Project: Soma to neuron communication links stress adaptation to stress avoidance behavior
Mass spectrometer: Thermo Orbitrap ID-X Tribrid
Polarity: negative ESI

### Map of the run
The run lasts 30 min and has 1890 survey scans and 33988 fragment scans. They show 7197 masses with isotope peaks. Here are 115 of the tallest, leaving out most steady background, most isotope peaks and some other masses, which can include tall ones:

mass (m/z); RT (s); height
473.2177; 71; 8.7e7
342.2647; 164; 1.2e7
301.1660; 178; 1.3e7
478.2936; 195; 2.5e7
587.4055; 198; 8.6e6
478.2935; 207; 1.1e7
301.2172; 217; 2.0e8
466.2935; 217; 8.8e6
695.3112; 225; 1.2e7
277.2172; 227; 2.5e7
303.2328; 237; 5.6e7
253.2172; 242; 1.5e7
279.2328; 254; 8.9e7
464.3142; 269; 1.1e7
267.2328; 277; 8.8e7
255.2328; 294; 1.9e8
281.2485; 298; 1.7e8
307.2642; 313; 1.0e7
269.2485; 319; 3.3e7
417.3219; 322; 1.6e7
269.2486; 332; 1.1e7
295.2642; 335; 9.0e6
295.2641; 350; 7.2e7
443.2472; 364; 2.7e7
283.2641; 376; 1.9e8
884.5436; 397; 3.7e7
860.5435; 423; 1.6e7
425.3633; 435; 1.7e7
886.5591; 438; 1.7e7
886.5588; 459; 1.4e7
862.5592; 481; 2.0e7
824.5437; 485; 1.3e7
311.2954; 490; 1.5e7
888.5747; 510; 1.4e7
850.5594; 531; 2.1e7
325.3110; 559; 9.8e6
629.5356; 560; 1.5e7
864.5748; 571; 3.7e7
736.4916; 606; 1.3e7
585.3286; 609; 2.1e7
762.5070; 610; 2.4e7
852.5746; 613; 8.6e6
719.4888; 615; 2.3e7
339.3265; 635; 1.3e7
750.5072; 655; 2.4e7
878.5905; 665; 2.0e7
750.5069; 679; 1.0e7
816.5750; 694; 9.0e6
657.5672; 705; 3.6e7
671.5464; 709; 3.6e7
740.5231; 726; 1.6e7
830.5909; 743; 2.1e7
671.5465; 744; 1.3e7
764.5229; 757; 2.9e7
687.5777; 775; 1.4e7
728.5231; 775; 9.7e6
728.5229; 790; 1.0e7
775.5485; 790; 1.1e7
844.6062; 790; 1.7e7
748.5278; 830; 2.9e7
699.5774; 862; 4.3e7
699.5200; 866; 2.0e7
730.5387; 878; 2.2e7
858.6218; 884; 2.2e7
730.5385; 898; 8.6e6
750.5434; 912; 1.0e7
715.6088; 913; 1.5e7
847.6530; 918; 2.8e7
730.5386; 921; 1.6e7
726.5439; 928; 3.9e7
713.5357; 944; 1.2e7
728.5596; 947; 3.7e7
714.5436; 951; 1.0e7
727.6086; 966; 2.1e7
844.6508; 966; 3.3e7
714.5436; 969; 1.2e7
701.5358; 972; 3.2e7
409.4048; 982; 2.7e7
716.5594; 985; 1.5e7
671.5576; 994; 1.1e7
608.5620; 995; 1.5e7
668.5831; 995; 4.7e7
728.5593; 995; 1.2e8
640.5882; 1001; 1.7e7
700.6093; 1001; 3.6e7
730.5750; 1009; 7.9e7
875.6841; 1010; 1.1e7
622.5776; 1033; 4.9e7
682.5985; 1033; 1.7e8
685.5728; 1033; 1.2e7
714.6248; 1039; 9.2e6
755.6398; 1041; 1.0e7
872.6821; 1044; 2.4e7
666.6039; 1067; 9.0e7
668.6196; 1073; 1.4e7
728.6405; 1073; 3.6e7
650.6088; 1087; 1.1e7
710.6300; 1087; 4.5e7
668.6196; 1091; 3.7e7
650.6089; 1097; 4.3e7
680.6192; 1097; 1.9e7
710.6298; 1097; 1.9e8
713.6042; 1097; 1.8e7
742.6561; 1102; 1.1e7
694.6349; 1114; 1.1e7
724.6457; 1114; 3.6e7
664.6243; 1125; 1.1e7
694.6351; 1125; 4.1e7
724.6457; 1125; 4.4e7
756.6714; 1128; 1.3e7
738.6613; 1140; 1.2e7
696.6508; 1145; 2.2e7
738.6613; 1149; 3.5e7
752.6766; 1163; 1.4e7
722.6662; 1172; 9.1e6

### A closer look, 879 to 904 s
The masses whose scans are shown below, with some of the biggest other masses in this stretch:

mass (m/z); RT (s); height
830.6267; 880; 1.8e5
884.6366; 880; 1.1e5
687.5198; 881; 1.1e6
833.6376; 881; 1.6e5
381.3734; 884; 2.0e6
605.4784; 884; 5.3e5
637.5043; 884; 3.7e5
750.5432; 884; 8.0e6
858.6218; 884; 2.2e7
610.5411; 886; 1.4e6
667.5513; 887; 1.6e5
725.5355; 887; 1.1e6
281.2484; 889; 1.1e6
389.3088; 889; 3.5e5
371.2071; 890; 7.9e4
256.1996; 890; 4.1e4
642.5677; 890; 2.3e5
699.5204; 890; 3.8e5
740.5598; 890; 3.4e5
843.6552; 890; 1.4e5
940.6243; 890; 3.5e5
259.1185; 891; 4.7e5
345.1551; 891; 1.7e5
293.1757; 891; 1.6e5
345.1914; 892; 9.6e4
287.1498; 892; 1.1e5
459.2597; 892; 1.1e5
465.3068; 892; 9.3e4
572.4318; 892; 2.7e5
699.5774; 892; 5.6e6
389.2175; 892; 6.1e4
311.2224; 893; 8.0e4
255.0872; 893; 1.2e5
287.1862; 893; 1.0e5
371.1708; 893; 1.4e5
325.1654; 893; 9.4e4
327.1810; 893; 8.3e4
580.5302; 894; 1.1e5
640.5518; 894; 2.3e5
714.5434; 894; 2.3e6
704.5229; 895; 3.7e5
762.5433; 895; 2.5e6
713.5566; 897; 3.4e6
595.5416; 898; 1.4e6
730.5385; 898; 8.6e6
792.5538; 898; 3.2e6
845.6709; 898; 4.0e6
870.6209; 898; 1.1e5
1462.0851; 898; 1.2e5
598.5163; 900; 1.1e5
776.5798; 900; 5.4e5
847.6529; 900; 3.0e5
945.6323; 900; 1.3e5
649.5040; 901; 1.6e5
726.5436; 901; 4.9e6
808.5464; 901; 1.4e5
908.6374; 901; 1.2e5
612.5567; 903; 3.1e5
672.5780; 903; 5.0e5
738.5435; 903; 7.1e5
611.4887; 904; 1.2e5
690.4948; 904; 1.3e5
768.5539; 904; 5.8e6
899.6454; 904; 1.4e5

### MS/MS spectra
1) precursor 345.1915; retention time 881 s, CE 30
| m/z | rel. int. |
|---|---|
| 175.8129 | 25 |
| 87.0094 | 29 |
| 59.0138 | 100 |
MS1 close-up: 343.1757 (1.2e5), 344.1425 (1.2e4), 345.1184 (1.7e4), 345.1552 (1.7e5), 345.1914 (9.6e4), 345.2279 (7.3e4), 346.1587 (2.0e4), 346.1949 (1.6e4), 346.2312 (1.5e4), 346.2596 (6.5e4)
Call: Ion formula C17H29O7-; adduct and structure open.
Peak assignments: 59.0138: C2H3O2-; 87.0094: C3H3O3-

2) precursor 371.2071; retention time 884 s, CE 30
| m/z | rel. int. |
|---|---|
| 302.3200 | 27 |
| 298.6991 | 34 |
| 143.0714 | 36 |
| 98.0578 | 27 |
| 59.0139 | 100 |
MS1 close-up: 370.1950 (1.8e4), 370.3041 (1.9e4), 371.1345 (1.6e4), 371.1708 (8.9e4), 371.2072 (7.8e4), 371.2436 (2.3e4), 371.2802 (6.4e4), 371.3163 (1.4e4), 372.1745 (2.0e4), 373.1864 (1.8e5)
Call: Ion formula C19H31O7-; adduct and structure open.
Peak assignments: 59.0139: C2H3O2-; 143.0714: C7H11O3-

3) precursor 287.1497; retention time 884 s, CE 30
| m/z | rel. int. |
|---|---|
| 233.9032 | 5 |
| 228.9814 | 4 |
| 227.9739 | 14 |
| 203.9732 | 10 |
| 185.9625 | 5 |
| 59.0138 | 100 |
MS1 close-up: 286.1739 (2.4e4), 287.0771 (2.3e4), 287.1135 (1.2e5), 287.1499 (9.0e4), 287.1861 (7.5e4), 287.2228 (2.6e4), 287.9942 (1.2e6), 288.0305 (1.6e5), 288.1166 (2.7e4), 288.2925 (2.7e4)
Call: Ion formula probably C14H23O6-. The spectrum may be mixed.
Peak assignments: 59.0138: C2H3O2-

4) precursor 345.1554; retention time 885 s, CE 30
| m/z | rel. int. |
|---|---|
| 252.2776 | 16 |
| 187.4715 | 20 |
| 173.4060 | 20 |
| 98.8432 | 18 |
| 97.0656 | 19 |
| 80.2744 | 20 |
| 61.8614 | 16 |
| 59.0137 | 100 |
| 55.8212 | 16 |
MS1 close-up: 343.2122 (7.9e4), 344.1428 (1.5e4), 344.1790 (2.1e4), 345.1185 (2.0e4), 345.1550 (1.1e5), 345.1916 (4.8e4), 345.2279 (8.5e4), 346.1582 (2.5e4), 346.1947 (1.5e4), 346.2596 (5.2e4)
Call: Ion formula probably C16H25O8-. Some main peaks are unassigned, so the spectrum may be mixed. The spectrum may be mixed.

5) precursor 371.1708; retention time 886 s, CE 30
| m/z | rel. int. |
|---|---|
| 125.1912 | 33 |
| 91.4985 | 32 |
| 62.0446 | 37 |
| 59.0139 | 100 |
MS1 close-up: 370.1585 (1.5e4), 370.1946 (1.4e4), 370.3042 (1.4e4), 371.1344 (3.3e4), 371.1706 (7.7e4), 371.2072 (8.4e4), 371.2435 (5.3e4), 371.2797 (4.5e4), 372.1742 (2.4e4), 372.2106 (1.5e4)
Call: Ion formula C18H27O8-; adduct and structure open. This scan alone may not settle the call. Some main peaks are unassigned, so the spectrum may be mixed. The spectrum may be mixed.

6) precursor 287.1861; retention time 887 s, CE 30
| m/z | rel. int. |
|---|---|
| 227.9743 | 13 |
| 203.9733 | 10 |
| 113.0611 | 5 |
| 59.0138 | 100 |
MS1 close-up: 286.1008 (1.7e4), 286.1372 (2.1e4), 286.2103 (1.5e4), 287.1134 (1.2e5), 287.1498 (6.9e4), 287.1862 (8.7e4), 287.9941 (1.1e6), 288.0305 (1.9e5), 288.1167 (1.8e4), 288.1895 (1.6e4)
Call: Ion formula C15H27O5-; adduct and structure open. Another ion of the same compound would help confirm this.
Peak assignments: 59.0138: C2H3O2-; 113.0611: C6H9O2-

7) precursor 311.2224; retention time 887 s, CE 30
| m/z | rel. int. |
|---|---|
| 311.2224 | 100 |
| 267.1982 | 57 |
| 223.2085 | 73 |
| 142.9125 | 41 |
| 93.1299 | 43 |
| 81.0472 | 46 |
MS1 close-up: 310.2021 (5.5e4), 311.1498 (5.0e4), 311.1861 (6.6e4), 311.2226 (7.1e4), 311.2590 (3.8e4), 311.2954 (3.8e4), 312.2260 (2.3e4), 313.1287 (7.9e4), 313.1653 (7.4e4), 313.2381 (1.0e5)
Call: Ion formula probably C18H31O4-. The spectrum may be mixed.

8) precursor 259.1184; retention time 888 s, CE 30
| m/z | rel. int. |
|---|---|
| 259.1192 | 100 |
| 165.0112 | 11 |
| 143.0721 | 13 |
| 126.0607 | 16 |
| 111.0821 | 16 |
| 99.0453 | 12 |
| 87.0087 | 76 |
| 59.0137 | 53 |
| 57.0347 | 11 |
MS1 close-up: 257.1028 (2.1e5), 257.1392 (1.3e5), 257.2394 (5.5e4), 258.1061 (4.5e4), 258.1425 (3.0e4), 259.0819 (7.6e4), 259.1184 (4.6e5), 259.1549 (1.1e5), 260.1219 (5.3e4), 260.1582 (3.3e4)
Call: Ion formula C12H19O6-; adduct and structure open.
Peak assignments: 57.0347: C3H5O-; 59.0137: C2H3O2-; 87.0087: C3H3O3-; 99.0453: C5H7O2-; 111.0821: C7H11O-; 143.0721: C7H11O3-; 259.1192: precursor

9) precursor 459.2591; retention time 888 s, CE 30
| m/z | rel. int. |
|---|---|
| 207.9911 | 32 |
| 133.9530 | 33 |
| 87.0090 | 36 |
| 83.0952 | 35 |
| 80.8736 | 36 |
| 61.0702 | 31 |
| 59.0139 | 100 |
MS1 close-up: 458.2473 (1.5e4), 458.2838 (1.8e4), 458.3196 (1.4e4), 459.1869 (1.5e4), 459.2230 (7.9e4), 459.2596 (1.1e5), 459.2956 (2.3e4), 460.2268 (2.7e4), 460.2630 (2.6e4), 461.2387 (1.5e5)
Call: Ion formula probably C23H39O9-. This scan alone may not settle the call. Some main peaks are unassigned, so the spectrum may be mixed. The spectrum may be mixed.

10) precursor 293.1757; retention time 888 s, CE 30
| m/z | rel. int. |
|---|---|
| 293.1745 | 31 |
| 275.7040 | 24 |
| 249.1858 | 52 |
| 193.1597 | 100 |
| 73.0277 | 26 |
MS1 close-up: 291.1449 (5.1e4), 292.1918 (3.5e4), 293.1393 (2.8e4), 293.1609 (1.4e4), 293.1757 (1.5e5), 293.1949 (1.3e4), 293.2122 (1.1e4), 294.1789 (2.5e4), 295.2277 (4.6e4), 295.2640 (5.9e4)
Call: Ion formula C17H25O4-; adduct and structure open.
Peak assignments: 193.1597: C13H21O-; 249.1858: C16H25O2- (loss of CO2); 293.1745: precursor
Possible structures for C17H26O4 [M-H]- (probability): CC(C(=O)O)C(=O)OC1(C(C)C)C2CC3CC(C2)CC1C3 (0.09); CC(C(=O)O)C(=O)OC1(C(C)C)CC2CC1C1CCCC21 (0.05); other (0.86)

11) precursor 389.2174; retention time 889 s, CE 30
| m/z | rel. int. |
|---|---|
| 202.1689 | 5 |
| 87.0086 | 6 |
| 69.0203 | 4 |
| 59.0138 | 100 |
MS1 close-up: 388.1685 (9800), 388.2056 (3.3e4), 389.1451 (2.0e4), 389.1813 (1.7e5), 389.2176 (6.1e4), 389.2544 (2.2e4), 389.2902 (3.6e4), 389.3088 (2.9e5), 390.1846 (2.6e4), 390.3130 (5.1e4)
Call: Ion formula probably C19H33O8-. The spectrum may be mixed.
Peak assignments: 59.0138: C2H3O2-; 87.0086: C3H3O3-

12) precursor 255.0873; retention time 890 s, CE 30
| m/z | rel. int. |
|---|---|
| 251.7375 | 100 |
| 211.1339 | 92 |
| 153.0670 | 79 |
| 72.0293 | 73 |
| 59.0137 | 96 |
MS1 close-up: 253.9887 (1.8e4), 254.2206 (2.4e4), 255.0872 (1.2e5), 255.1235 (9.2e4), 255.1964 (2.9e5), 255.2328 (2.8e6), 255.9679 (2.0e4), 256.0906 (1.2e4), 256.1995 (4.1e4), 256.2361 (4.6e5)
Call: Ion formula probably C12H15O6-. This scan alone may not settle the call. The spectrum may be mixed.

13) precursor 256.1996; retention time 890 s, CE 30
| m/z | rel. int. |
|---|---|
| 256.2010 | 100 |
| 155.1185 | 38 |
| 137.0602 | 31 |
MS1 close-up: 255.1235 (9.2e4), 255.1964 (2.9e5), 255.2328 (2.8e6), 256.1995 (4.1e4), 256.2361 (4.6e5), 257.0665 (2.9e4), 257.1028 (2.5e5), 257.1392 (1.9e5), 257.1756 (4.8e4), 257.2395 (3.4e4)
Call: Ion formula C15H27O3-; adduct and structure open. What was isolated is the M+1 isotope of that ion. The spectrum may be mixed.

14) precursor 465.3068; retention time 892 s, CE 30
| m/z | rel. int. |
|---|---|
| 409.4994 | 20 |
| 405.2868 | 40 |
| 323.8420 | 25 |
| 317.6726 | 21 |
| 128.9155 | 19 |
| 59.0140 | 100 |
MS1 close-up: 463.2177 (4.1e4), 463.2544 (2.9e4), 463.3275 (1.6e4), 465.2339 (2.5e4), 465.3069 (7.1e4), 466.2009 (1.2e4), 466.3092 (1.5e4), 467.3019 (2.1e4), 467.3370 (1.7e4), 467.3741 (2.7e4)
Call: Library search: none. Formula candidates: C23H45O9-, score 0.34. Mass differences fit C2H4O2 to 405.2868.

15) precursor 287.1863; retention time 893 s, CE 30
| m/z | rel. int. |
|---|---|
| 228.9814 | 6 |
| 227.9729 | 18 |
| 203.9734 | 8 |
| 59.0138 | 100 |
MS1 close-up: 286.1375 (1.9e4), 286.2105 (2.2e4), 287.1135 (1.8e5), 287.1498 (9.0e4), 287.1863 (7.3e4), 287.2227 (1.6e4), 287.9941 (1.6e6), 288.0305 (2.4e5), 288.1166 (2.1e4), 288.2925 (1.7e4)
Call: Ion formula probably C15H27O5-. Another ion of the same compound would help confirm this. The spectrum may be mixed.
Peak assignments: 59.0138: C2H3O2-

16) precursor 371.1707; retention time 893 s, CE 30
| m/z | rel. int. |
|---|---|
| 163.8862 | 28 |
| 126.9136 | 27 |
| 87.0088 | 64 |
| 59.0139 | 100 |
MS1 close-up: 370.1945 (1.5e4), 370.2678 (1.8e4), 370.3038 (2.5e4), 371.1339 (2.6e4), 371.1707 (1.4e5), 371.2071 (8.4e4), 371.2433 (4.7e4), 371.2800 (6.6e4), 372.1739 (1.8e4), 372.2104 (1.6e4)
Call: Ion formula probably C18H27O8-. The spectrum may be mixed.
Peak assignments: 59.0139: C2H3O2-; 87.0088: C3H3O3-

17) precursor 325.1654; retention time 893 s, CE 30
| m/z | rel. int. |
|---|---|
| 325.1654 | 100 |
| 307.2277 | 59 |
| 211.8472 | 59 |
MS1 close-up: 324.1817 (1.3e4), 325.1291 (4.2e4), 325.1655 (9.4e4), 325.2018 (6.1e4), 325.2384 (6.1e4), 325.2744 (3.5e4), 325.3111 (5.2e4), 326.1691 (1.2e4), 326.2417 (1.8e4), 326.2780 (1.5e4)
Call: Ion formula probably C17H25O6-. Another ion of the same compound would help confirm this. The spectrum may be mixed.

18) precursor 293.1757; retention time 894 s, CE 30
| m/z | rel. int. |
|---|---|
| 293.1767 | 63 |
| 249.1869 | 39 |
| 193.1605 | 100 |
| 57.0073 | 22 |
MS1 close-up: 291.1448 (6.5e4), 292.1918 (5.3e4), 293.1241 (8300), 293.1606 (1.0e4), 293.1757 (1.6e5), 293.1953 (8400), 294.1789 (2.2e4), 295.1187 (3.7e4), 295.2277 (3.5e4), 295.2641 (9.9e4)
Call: Ion C17H25O4-, likely [M-H]- of C17H26O4; structure open.
Peak assignments: 193.1605: C13H21O-; 249.1869: C16H25O2- (loss of CO2); 293.1767: precursor
Possible structures for C17H26O4 [M-H]- (probability): CC(C(=O)O)C(=O)OC1(C(C)C)C2CC3CC(C2)CC1C3 (0.09); CC(C(=O)O)C(=O)OC1(C(C)C)CC2CC1C1CCCC21 (0.05); other (0.86)

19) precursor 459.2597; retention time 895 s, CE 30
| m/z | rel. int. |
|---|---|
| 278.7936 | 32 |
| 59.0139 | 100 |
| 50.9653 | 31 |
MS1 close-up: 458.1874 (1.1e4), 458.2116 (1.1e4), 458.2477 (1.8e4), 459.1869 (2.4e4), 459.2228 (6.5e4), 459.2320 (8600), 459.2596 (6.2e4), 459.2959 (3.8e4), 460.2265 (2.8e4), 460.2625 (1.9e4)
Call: Ion formula probably C23H39O9-. This scan alone may not settle the call. The spectrum may be mixed.
Peak assignments: 59.0139: C2H3O2-

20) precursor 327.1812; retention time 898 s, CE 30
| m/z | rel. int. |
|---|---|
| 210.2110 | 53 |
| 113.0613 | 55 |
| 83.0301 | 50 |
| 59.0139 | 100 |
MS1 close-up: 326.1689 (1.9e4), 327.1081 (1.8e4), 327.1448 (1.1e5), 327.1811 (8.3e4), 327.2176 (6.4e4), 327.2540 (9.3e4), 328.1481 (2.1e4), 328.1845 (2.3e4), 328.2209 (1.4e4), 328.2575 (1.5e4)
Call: Ion formula probably C17H27O6-. The spectrum may be mixed.
Peak assignments: 59.0139: C2H3O2-; 113.0613: C6H9O2-

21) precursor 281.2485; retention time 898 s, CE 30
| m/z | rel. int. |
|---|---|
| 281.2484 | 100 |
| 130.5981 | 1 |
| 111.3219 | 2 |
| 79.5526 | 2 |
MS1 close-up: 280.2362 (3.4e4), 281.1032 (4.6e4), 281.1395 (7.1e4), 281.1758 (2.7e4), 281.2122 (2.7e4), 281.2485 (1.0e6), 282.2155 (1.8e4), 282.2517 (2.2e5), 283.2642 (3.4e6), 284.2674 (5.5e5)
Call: Ion formula C18H33O2-; adduct and structure open. Possibly formed in the source.

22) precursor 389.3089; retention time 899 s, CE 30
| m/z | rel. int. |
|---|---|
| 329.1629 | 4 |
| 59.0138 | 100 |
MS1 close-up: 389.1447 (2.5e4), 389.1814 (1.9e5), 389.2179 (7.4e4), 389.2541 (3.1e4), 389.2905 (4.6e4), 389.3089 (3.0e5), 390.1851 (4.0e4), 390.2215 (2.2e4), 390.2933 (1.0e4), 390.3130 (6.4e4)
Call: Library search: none. Formula candidates: C22H45O3S-, score 0.62. If right, neutral C22H46O3S, [M-H]-. The spectrum may be mixed.

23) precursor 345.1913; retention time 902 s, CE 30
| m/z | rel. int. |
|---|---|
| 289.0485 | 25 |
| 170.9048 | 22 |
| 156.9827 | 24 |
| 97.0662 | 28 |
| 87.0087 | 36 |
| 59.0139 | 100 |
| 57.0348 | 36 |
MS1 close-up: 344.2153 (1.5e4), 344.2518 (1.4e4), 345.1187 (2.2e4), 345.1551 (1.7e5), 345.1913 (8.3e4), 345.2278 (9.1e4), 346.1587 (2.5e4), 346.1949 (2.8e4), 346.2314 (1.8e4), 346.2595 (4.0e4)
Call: Ion formula C17H29O7-; adduct and structure open.
Peak assignments: 57.0348: C3H5O-; 59.0139: C2H3O2-; 87.0087: C3H3O3-; 97.0662: C6H9O-

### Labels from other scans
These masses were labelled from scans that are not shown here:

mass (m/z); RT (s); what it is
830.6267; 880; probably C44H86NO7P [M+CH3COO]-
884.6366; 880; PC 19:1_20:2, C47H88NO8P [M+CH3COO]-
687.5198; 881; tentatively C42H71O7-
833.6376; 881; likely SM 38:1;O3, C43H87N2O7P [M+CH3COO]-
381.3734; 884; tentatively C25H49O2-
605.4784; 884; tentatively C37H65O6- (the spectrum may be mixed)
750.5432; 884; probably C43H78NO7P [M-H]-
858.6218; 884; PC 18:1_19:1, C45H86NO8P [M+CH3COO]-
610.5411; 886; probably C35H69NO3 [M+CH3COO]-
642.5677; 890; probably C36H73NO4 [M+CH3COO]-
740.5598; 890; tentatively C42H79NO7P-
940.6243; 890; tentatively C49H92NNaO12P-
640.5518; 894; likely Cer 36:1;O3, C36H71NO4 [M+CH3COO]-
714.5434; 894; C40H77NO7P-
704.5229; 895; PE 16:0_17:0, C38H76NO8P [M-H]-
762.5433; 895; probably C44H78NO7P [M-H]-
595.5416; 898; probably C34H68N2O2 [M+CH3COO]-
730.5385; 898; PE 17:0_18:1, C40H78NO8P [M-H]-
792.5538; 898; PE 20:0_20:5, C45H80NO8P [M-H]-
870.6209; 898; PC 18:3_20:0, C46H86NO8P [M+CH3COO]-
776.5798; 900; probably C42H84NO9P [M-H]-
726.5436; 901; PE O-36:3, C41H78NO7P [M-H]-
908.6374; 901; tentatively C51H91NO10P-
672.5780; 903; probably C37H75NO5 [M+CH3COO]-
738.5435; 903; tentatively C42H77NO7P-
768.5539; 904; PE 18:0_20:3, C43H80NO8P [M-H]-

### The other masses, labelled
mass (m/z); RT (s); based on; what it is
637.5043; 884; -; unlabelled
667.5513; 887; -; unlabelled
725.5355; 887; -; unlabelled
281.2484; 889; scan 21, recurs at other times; probably C18H33O2- (perhaps background, or a peak's tail)
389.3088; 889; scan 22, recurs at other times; unlabelled (perhaps background, or a peak's tail)
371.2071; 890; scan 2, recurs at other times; C19H31O7- (perhaps background, or a peak's tail)
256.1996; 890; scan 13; perhaps an isotope peak of C15H27O3-
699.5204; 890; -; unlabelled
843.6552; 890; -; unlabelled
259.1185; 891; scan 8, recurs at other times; C12H19O6- (perhaps background, or a peak's tail)
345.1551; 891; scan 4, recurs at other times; tentatively C16H25O8- (the spectrum may be mixed) (perhaps background, or a peak's tail)
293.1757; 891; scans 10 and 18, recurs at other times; probably C17H26O4 [M-H]- (perhaps background, or a peak's tail)
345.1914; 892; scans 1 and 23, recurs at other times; C17H29O7- (perhaps background, or a peak's tail)
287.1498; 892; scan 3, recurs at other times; tentatively C14H23O6- (the spectrum may be mixed) (perhaps background, or a peak's tail)
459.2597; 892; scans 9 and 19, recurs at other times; tentatively C23H39O9- (the spectrum may be mixed) (perhaps background, or a peak's tail)
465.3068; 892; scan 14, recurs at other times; unlabelled (perhaps background, or a peak's tail)
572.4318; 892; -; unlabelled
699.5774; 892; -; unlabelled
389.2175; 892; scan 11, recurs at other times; tentatively C19H33O8- (the spectrum may be mixed) (perhaps background, or a peak's tail)
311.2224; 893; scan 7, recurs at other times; tentatively C18H31O4- (the spectrum may be mixed) (perhaps background, or a peak's tail)
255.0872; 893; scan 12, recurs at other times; tentatively C12H15O6- (the spectrum may be mixed) (perhaps background, or a peak's tail)
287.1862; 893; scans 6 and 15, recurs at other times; probably C15H27O5- (perhaps background, or a peak's tail)
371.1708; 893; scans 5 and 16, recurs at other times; probably C18H27O8- (the spectrum may be mixed) (perhaps background, or a peak's tail)
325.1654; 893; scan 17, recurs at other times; tentatively C17H25O6- (the spectrum may be mixed) (perhaps background, or a peak's tail)
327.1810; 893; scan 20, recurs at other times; tentatively C17H27O6- (the spectrum may be mixed) (perhaps background, or a peak's tail)
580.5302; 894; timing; probably [M-H]- of the molecule that gives 640.5518 (likely Cer 36:1;O3)
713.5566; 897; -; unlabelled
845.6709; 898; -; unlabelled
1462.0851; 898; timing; probably [2M-H]- of the molecule that gives 730.5385 (PE 17:0_18:1)
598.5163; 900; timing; probably [M+NO3]- of the molecule that gives 595.5416 (C34H68N2O2)
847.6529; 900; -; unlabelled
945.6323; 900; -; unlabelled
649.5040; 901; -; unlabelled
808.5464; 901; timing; probably [M-H+CH3COONa]- of the molecule that gives 726.5436 (PE O-36:3)
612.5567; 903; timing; probably [M-H]- of the molecule that gives 672.5780 (C37H75NO5)
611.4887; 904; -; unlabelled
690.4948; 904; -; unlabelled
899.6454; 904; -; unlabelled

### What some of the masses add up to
- At 894 s, 2 masses probably come from one molecule, likely Cer 36:1;O3 (C36H71NO4): 640.5518 [M+CH3COO]- and 580.5302 [M-H]-.
- At 898 s, 2 masses probably come from one molecule, PE 17:0_18:1 (C40H78NO8P): 730.5385 [M-H]- and 1462.0851 [2M-H]-.
- At 898 s, 2 masses probably come from one molecule, C34H68N2O2: 595.5416 [M+CH3COO]- and 598.5163 [M+NO3]-.
- At 901 s, 2 masses probably come from one molecule, PE O-36:3 (C41H78NO7P): 726.5436 [M-H]- and 808.5464 [M-H+CH3COONa]-.
- At 903 s, 2 masses probably come from one molecule, C37H75NO5: 672.5780 [M+CH3COO]- and 612.5567 [M-H]-.